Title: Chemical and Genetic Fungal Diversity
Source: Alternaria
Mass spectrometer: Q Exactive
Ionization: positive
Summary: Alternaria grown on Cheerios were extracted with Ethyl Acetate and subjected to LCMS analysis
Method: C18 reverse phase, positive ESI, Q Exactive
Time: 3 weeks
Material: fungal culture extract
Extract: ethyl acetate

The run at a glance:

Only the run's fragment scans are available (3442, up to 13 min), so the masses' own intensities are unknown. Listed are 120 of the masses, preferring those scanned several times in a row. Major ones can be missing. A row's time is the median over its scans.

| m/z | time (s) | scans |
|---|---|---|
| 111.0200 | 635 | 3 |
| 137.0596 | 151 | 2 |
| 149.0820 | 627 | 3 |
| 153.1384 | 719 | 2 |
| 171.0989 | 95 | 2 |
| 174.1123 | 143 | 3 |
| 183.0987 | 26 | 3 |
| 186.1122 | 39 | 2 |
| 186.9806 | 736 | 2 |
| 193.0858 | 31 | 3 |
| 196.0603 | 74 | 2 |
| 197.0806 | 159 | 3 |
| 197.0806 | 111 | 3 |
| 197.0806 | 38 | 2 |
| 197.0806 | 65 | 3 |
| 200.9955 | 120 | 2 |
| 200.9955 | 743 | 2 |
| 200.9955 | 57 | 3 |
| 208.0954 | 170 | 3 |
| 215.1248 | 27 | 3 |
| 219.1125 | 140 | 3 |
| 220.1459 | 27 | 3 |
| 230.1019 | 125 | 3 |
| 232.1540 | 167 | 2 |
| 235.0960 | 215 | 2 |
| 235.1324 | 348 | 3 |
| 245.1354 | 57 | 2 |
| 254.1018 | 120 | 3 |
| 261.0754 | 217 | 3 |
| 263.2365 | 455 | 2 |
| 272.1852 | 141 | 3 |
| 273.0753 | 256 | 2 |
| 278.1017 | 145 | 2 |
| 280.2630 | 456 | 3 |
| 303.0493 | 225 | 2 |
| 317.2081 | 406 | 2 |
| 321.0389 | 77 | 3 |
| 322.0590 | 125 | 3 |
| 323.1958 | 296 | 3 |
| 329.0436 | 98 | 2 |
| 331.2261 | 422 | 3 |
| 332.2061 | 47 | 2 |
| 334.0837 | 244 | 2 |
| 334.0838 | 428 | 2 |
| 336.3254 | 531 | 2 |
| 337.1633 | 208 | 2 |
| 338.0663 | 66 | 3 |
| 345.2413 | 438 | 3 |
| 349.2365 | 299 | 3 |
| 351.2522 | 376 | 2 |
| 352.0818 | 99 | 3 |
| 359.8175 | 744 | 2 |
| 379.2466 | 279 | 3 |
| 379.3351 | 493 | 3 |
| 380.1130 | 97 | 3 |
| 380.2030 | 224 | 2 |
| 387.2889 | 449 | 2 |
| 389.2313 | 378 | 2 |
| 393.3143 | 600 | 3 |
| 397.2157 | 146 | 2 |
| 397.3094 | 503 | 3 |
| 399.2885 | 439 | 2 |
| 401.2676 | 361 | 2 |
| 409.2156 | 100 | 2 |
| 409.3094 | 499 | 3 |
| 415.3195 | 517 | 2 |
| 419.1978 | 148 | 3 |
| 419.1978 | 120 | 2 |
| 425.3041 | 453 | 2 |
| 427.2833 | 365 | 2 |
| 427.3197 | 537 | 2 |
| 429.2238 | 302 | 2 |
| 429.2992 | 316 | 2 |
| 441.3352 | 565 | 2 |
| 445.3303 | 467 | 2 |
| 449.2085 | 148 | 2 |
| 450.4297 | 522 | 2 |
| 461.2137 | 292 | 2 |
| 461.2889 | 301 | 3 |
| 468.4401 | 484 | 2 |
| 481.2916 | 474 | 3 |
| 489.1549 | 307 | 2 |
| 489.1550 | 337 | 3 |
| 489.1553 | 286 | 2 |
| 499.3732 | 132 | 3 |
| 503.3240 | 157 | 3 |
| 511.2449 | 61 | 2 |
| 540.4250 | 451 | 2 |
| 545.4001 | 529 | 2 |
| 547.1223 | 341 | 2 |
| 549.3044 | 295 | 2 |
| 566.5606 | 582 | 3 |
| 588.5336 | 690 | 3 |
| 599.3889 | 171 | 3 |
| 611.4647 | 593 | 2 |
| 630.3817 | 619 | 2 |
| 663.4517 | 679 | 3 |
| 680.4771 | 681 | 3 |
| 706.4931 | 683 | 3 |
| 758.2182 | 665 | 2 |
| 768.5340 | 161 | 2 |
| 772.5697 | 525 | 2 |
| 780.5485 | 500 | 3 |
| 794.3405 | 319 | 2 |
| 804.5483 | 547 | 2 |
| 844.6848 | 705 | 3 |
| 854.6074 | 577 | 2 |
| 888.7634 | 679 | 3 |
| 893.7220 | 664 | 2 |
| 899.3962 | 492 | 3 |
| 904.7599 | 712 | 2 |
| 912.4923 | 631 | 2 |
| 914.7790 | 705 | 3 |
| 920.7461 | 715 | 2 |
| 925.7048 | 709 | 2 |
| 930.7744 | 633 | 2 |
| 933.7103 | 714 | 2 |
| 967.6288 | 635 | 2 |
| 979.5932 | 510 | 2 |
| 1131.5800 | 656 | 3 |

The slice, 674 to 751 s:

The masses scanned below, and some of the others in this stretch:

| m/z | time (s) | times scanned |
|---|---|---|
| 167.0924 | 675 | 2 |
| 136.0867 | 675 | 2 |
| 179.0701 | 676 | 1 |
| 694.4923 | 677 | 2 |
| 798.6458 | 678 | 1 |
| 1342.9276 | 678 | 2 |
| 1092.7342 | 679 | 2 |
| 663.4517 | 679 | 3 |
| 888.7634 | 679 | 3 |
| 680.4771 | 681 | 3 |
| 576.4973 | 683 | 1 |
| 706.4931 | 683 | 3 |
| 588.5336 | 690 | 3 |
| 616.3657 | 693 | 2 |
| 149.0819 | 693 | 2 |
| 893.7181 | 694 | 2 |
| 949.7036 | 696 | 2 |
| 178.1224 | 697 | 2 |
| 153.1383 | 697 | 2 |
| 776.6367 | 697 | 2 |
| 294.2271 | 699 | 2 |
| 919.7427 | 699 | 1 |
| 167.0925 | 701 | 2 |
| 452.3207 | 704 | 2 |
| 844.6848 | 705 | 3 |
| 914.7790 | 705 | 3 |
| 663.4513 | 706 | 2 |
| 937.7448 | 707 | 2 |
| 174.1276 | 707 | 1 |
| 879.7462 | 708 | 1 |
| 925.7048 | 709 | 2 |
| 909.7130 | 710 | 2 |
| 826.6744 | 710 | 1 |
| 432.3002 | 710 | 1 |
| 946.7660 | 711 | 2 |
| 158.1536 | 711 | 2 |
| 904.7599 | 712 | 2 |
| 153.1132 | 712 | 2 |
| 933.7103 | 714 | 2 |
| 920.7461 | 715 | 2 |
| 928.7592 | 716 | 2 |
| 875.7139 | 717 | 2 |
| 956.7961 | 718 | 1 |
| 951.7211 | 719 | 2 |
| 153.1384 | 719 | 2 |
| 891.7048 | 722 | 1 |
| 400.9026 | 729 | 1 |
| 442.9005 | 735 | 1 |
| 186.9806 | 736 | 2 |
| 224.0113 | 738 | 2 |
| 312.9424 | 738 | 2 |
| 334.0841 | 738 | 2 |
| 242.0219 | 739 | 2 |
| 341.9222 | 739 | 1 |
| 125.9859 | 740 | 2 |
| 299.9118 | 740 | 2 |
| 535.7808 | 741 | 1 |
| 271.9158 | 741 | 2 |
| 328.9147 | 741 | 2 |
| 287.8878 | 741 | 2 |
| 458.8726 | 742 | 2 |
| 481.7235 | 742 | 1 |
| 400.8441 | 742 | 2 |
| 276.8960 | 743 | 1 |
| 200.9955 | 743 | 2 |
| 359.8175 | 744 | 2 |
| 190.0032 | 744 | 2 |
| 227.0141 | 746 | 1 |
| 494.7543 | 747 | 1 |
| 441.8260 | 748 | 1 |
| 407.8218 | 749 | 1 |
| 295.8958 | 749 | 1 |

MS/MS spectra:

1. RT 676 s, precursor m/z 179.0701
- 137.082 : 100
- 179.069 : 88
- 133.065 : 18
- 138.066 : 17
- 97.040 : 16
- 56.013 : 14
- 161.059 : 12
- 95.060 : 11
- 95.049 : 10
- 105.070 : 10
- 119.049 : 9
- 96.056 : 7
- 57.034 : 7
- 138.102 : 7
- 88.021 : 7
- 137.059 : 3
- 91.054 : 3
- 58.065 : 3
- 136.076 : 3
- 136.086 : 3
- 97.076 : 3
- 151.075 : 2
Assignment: Ion C10H11O3+, likely [M+H]+ of C10H10O3; structure open.

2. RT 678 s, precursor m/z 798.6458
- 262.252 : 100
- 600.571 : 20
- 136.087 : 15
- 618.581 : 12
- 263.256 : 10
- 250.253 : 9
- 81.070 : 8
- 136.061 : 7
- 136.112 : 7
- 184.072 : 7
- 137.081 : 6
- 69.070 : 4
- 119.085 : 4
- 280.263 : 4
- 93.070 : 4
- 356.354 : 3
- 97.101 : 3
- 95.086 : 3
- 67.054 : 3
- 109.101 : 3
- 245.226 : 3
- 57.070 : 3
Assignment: Ion C46H88NO9+, likely [M+H]+ of C46H87NO9; structure open. Likely class: Sphingolipids.
Fragment ions:
  m/z 69.070 C5H9+
  m/z 81.070 C6H9+
  m/z 136.112 C9H14N+
  m/z 137.081 C5H13O4+
  m/z 250.253 C17H32N+
  m/z 262.252 C18H32N+
  m/z 600.571 C40H74NO2+
  m/z 618.581 C40H76NO3+

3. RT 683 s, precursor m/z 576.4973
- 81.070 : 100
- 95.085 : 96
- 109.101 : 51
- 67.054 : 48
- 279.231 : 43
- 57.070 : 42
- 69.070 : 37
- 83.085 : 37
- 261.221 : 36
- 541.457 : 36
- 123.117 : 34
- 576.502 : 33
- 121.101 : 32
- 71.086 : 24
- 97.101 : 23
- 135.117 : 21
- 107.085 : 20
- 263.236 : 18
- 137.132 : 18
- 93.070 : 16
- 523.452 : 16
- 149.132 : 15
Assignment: Ion C36H66NO4+, likely [M+NH4]+ of C36H62O4; structure open.
Fragment ions:
  m/z 57.070 C4H9+
  m/z 67.054 C5H7+
  m/z 69.070 C5H9+
  m/z 71.086 C5H11+
  m/z 81.070 C6H9+
  m/z 83.085 C6H11+
  m/z 93.070 C7H9+
  m/z 95.085 C7H11+
  m/z 97.101 C7H13+
  m/z 107.085 C8H11+
  m/z 109.101 C8H13+
  m/z 121.101 C9H13+
  m/z 123.117 C9H15+
  m/z 135.117 C10H15+
  m/z 137.132 C10H17+
  m/z 149.132 C11H17+
  m/z 261.221 C18H29O+
  m/z 263.236 C18H31O+
  m/z 279.231 C18H31O2+
  m/z 576.502 C36H66NO4+ precursor

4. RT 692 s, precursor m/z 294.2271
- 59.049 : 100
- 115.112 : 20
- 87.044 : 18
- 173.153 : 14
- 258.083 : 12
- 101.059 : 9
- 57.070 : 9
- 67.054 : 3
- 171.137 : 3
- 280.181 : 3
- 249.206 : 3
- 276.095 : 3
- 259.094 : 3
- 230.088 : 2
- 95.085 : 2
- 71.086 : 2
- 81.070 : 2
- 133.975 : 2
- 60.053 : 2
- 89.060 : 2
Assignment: Ion C14H32NO5+, likely [M+NH4]+ of C14H28O5; structure open.
Fragment ions:
  m/z 57.070 C4H9+
  m/z 59.049 C3H7O+
  m/z 87.044 C4H7O2+
  m/z 101.059 C5H9O2+
  m/z 115.112 C7H15O+
  m/z 173.153 C10H21O2+

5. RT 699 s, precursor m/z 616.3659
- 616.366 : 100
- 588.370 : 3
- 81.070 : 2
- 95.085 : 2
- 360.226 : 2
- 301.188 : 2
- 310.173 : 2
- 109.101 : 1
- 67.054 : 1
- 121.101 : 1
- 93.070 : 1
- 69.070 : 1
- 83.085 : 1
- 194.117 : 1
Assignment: Ion C30H51N5NaO7+, likely [M+Na]+ of C30H51N5O7; structure open. Likely class: Peptidomimetics. Another ion of the same compound would help confirm this.
Fragment ions:
  m/z 67.054 C5H7+
  m/z 69.070 C5H9+
  m/z 81.070 C6H9+
  m/z 83.085 C6H11+
  m/z 93.070 C7H9+
  m/z 95.085 C7H11+
  m/z 109.101 C8H13+
  m/z 121.101 C9H13+
  m/z 194.117 C11H16NO2+
  m/z 301.188 C16H26N2NaO2+
  m/z 310.173 C13H25N3NaO4+
  m/z 360.226 C18H31N3NaO3+
  m/z 588.370 C29H51N5NaO6+ (CO lost)
  m/z 616.366 C30H51N5NaO7+ precursor

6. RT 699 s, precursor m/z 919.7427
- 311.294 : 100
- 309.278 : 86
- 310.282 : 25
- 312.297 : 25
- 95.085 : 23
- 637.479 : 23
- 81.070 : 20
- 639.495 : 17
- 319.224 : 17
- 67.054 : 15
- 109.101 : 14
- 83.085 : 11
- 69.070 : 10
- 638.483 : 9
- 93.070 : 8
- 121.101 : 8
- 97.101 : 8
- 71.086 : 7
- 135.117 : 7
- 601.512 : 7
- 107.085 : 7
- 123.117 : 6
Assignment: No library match. Formula: undetermined. Small ions: 135.117 C10H15+, 123.117 C9H15+, 121.101 C9H13+, 109.101 C8H13+, 107.085 C8H11+, 97.101 C7H13+, 95.085 C7H11+, 93.070 C7H9+, 83.085 C6H11+, 81.070 C6H9+, 71.086 C5H11+, 69.070 C5H9+, 67.054 C5H7+.

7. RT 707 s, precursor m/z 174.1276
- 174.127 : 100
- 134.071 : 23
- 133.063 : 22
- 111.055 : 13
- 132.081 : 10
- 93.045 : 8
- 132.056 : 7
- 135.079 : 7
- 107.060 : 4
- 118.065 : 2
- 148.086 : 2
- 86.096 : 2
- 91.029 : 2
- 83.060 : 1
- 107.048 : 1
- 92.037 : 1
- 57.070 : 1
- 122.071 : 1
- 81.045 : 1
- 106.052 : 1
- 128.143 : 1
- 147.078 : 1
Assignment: Tentative composition C12H16N+. The call may need more than this one scan.

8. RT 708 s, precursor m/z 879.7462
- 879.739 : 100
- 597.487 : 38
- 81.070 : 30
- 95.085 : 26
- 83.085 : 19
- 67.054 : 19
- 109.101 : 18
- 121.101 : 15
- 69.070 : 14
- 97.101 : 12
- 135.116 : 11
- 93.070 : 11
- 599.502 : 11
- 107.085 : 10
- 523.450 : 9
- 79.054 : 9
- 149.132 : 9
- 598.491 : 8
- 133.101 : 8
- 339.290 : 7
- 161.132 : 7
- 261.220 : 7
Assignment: Ion C57H99O6+, likely [M+H]+ of C57H98O6; structure open.
Fragment ions:
  m/z 67.054 C5H7+
  m/z 69.070 C5H9+
  m/z 79.054 C6H7+
  m/z 81.070 C6H9+
  m/z 83.085 C6H11+
  m/z 93.070 C7H9+
  m/z 95.085 C7H11+
  m/z 97.101 C7H13+
  m/z 107.085 C8H11+
  m/z 109.101 C8H13+
  m/z 121.101 C9H13+
  m/z 133.101 C10H13+
  m/z 135.116 C10H15+
  m/z 149.132 C11H17+
  m/z 161.132 C12H17+
  m/z 261.220 C18H29O+
  m/z 523.450 C36H59O2+
  m/z 597.487 C39H65O4+
  m/z 599.502 C39H67O4+
  m/z 879.739 C57H99O6+ precursor

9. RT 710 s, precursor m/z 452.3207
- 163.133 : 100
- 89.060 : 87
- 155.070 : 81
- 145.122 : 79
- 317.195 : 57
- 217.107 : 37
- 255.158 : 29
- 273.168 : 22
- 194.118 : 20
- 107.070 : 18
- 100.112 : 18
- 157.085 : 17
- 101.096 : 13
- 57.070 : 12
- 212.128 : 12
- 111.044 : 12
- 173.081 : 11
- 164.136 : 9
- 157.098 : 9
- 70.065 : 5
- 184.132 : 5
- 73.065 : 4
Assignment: The ion is C22H46NO8+.
Fragment ions:
  m/z 57.070 C4H9+
  m/z 73.065 C4H9O+
  m/z 89.060 C4H9O2+
  m/z 101.096 C6H13O+
  m/z 107.070 C4H11O3+
  m/z 111.044 C6H7O2+
  m/z 145.122 C8H17O2+
  m/z 155.070 C8H11O3+
  m/z 157.085 C8H13O3+
  m/z 163.133 C8H19O3+
  m/z 173.081 C8H13O4+
  m/z 184.132 C10H18NO2+
  m/z 194.118 C11H16NO2+
  m/z 212.128 C11H18NO3+
  m/z 217.107 C10H17O5+

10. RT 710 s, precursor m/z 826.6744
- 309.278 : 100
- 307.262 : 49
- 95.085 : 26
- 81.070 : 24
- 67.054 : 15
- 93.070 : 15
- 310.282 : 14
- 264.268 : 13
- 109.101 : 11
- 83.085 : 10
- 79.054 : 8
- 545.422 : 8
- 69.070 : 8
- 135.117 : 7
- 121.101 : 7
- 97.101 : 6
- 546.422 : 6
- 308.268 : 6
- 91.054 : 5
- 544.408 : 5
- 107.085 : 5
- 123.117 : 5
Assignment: Tentative composition C48H92NO9+. Another ion of the same compound would help confirm this.
Fragment ions:
  m/z 67.054 C5H7+
  m/z 69.070 C5H9+
  m/z 79.054 C6H7+
  m/z 81.070 C6H9+
  m/z 83.085 C6H11+
  m/z 91.054 C7H7+
  m/z 93.070 C7H9+
  m/z 95.085 C7H11+
  m/z 97.101 C7H13+
  m/z 107.085 C8H11+
  m/z 109.101 C8H13+
  m/z 121.101 C9H13+
  m/z 123.117 C9H15+
  m/z 135.117 C10H15+
  m/z 264.268 C18H34N+
  m/z 307.262 C20H35O2+
  m/z 309.278 C20H37O2+

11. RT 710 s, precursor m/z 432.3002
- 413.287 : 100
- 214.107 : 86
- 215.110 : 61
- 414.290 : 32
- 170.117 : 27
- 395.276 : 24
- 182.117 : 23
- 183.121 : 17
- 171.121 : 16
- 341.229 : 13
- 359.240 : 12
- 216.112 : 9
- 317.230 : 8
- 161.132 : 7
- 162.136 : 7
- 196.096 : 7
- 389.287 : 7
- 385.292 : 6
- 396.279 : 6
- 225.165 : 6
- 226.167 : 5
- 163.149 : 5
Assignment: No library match. Formula: undetermined. Small ions: 170.117 C9H16NO2+, 161.132 C12H17+.

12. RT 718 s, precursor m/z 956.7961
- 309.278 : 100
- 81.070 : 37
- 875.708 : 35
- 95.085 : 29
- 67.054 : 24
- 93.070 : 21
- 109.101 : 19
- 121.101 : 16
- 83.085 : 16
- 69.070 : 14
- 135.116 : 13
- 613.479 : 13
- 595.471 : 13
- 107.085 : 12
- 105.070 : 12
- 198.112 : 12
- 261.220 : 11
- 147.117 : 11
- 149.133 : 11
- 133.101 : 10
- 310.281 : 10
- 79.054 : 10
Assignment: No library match. Formula: undetermined. Small ions: 149.133 C11H17+, 147.117 C11H15+, 135.116 C10H15+, 133.101 C10H13+, 121.101 C9H13+, 109.101 C8H13+, 107.085 C8H11+, 105.070 C8H9+, 95.085 C7H11+, 93.070 C7H9+, 83.085 C6H11+, 81.070 C6H9+, 79.054 C6H7+, 69.070 C5H9+, 67.054 C5H7+.

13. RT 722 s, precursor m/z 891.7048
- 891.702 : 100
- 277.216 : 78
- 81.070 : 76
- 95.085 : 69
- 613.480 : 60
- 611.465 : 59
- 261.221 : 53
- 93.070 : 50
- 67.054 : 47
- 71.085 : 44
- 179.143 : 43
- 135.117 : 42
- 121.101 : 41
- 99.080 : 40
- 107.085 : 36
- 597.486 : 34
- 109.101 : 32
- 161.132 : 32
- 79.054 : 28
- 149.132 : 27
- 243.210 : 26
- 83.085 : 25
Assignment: Tentative composition C55H96NaO7+. Another ion of the same compound would help confirm this.
Fragment ions:
  m/z 67.054 C5H7+
  m/z 71.085 C5H11+
  m/z 79.054 C6H7+
  m/z 81.070 C6H9+
  m/z 83.085 C6H11+
  m/z 93.070 C7H9+
  m/z 95.085 C7H11+
  m/z 99.080 C6H11O+
  m/z 107.085 C8H11+
  m/z 109.101 C8H13+
  m/z 121.101 C9H13+
  m/z 135.117 C10H15+
  m/z 149.132 C11H17+
  m/z 161.132 C12H17+
  m/z 179.143 C12H19O+
  m/z 243.210 C18H27+
  m/z 261.221 C18H29O+
  m/z 277.216 C18H29O2+
  m/z 891.702 C55H96NaO7+ precursor

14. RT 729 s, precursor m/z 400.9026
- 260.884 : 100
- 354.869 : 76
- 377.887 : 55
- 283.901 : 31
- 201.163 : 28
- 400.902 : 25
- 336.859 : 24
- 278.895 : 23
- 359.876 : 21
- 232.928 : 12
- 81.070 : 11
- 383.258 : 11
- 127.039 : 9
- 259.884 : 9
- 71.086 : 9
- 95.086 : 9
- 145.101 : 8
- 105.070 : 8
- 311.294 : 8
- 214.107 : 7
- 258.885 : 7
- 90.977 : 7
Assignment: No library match. Formula: undetermined. Small ions: 145.101 C11H13+, 127.039 C6H7O3+, 105.070 C8H9+, 95.086 C7H11+, 81.070 C6H9+, 71.086 C5H11+.

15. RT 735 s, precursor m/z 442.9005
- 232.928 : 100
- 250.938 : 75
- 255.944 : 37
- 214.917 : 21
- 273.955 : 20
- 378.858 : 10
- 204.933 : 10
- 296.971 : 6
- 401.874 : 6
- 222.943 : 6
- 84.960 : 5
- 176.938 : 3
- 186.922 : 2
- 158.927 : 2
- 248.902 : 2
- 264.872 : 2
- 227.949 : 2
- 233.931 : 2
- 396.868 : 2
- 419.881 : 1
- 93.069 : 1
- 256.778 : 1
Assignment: Likely inorganic or metal-containing ion.

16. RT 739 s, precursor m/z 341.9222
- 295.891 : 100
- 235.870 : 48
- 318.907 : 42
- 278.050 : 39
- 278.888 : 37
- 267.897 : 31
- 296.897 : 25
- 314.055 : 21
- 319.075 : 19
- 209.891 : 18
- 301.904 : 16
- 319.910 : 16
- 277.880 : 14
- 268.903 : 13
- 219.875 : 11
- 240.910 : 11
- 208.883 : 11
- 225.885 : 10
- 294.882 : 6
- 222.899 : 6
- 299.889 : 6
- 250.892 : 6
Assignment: Likely inorganic or metal-containing ion.

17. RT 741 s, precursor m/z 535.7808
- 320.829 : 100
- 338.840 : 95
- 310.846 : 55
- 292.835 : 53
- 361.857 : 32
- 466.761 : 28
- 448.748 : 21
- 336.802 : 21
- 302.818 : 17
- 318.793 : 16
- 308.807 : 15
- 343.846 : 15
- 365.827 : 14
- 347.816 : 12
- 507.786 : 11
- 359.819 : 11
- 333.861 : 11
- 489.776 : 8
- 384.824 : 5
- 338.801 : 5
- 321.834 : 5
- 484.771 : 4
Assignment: Likely inorganic or metal-containing ion.

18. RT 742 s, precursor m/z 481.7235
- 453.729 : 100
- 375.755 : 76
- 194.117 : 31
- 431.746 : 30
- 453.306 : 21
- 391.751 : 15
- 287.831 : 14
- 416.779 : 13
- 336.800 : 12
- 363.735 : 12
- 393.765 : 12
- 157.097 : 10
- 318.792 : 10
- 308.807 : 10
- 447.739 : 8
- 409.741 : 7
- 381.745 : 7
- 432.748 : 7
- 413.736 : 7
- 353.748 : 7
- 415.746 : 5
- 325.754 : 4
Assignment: Likely inorganic or metal-containing ion.

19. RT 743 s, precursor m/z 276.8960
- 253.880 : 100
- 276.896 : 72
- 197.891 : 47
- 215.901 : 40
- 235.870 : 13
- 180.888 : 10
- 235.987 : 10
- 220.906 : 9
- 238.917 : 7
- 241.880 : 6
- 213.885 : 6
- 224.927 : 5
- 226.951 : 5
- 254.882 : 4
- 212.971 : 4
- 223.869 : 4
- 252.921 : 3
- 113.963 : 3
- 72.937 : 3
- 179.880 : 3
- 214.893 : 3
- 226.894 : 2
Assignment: Likely inorganic or metal-containing ion.

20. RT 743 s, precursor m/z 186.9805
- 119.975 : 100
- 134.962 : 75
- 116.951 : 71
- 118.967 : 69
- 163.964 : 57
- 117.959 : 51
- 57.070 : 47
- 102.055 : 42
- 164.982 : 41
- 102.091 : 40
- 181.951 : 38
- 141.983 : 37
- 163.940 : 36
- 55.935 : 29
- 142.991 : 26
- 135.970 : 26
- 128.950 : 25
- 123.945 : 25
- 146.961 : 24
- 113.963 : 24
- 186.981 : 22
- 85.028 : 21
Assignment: Likely inorganic or metal-containing ion.

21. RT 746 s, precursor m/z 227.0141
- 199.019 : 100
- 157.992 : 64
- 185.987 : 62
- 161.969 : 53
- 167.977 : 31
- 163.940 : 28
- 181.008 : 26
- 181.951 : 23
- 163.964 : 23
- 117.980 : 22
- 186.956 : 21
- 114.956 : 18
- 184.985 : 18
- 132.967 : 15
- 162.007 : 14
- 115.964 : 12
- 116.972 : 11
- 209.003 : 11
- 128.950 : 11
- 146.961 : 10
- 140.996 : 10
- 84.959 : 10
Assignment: Likely inorganic or metal-containing ion.

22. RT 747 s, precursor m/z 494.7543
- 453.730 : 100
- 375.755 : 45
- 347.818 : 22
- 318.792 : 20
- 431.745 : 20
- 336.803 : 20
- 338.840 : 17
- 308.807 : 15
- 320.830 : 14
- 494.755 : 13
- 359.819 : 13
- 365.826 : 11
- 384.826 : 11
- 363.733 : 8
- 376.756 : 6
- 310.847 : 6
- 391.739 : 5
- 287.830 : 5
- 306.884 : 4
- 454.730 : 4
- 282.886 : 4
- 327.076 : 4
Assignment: Likely inorganic or metal-containing ion.

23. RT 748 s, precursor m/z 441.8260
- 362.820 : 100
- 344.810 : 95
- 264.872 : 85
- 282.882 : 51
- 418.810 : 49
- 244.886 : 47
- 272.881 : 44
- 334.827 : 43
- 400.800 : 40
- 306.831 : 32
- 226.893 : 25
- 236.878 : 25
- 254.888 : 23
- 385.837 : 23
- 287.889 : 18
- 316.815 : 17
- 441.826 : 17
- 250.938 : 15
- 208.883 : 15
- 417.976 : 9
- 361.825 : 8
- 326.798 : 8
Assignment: Likely inorganic or metal-containing ion.

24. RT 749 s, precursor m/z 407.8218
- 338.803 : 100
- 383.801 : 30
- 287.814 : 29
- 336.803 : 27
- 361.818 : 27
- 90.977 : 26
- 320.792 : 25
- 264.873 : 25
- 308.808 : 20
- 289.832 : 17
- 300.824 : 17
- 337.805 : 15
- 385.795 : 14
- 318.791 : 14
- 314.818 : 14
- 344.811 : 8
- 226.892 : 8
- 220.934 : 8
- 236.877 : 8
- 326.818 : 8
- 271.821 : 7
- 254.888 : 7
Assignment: Likely inorganic or metal-containing ion.

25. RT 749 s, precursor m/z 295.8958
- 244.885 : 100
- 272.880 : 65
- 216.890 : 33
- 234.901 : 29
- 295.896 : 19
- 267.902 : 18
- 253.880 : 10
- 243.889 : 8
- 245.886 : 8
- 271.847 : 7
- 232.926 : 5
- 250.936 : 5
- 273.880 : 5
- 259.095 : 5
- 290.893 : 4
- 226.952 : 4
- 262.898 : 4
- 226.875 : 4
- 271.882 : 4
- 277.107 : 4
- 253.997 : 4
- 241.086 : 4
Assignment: Likely inorganic or metal-containing ion.

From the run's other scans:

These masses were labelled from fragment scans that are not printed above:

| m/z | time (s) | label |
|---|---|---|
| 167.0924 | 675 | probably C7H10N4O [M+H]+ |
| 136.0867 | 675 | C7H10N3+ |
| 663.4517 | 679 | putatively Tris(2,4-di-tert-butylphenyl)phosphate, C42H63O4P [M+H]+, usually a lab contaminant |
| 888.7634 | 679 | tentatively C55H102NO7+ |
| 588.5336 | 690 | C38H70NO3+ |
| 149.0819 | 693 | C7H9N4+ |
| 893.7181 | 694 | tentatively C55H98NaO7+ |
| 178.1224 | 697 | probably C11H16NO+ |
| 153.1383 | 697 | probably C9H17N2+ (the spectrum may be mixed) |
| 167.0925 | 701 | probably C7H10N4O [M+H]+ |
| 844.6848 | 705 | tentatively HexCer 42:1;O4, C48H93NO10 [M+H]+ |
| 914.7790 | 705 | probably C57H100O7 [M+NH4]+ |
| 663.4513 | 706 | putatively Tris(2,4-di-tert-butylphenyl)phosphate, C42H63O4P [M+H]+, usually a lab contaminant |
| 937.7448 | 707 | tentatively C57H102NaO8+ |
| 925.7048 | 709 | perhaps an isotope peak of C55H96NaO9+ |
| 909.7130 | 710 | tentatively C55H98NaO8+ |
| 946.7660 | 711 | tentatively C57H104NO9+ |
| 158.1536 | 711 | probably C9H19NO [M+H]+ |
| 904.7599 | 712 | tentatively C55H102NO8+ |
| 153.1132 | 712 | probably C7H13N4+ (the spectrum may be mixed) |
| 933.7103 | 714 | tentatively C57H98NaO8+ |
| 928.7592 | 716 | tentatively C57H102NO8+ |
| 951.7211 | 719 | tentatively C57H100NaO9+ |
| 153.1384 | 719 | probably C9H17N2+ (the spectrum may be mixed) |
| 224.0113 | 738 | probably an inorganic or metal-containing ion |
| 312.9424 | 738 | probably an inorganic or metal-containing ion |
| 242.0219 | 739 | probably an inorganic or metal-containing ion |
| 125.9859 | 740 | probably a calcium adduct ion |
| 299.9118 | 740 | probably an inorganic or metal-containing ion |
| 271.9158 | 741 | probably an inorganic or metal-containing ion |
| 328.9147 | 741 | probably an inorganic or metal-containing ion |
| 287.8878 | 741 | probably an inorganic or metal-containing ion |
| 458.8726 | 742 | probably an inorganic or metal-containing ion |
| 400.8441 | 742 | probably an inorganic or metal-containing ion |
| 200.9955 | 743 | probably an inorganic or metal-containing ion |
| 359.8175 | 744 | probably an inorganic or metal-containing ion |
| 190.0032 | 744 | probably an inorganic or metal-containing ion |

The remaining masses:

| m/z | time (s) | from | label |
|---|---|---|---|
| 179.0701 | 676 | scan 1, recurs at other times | probably C10H10O3 [M+H]+ (perhaps background, or a peak's tail) |
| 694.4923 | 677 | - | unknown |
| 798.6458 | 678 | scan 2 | probably C46H87NO9 [M+H]+ |
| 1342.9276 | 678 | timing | probably [2M+NH4]+ of the molecule that gives 663.4517 (putatively Tris(2,4-di-tert-butylphenyl)phosphate), usually a lab contaminant |
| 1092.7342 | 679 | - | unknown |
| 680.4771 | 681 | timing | probably [M+NH4]+ of the molecule that gives 663.4517 (putatively Tris(2,4-di-tert-butylphenyl)phosphate), usually a lab contaminant |
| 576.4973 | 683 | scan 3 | probably C36H62O4 [M+NH4]+ |
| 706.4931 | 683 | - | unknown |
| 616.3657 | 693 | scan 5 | probably C30H51N5O7 [M+Na]+ |
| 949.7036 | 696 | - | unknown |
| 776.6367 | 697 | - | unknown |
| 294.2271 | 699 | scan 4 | probably C14H28O5 [M+NH4]+ |
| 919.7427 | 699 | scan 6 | unknown |
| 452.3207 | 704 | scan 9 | C22H46NO8+ |
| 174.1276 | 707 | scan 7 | tentatively C12H16N+ |
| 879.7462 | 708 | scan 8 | probably C57H98O6 [M+H]+ |
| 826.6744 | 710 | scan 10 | tentatively C48H92NO9+ |
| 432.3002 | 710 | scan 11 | unknown |
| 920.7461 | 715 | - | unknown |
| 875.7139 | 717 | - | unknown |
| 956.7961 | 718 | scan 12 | unknown |
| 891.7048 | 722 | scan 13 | tentatively C55H96NaO7+ |
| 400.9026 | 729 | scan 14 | unknown |
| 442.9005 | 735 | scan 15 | probably an inorganic or metal-containing ion |
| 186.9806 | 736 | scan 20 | probably an inorganic or metal-containing ion |
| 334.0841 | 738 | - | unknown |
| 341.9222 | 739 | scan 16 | probably an inorganic or metal-containing ion |
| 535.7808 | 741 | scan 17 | probably an inorganic or metal-containing ion |
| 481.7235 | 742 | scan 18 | probably an inorganic or metal-containing ion |
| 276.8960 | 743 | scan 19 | probably an inorganic or metal-containing ion |
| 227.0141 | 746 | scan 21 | probably an inorganic or metal-containing ion |
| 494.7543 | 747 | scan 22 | probably an inorganic or metal-containing ion |
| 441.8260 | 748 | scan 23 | probably an inorganic or metal-containing ion |
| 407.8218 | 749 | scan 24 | probably an inorganic or metal-containing ion |
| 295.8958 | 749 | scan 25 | probably an inorganic or metal-containing ion |

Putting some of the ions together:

- At 679 s, 3 masses probably come from one molecule, putatively Tris(2,4-di-tert-butylphenyl)phosphate (C42H63O4P), usually a lab contaminant: 663.4517 [M+H]+, 680.4771 [M+NH4]+ and 1342.9276 [2M+NH4]+.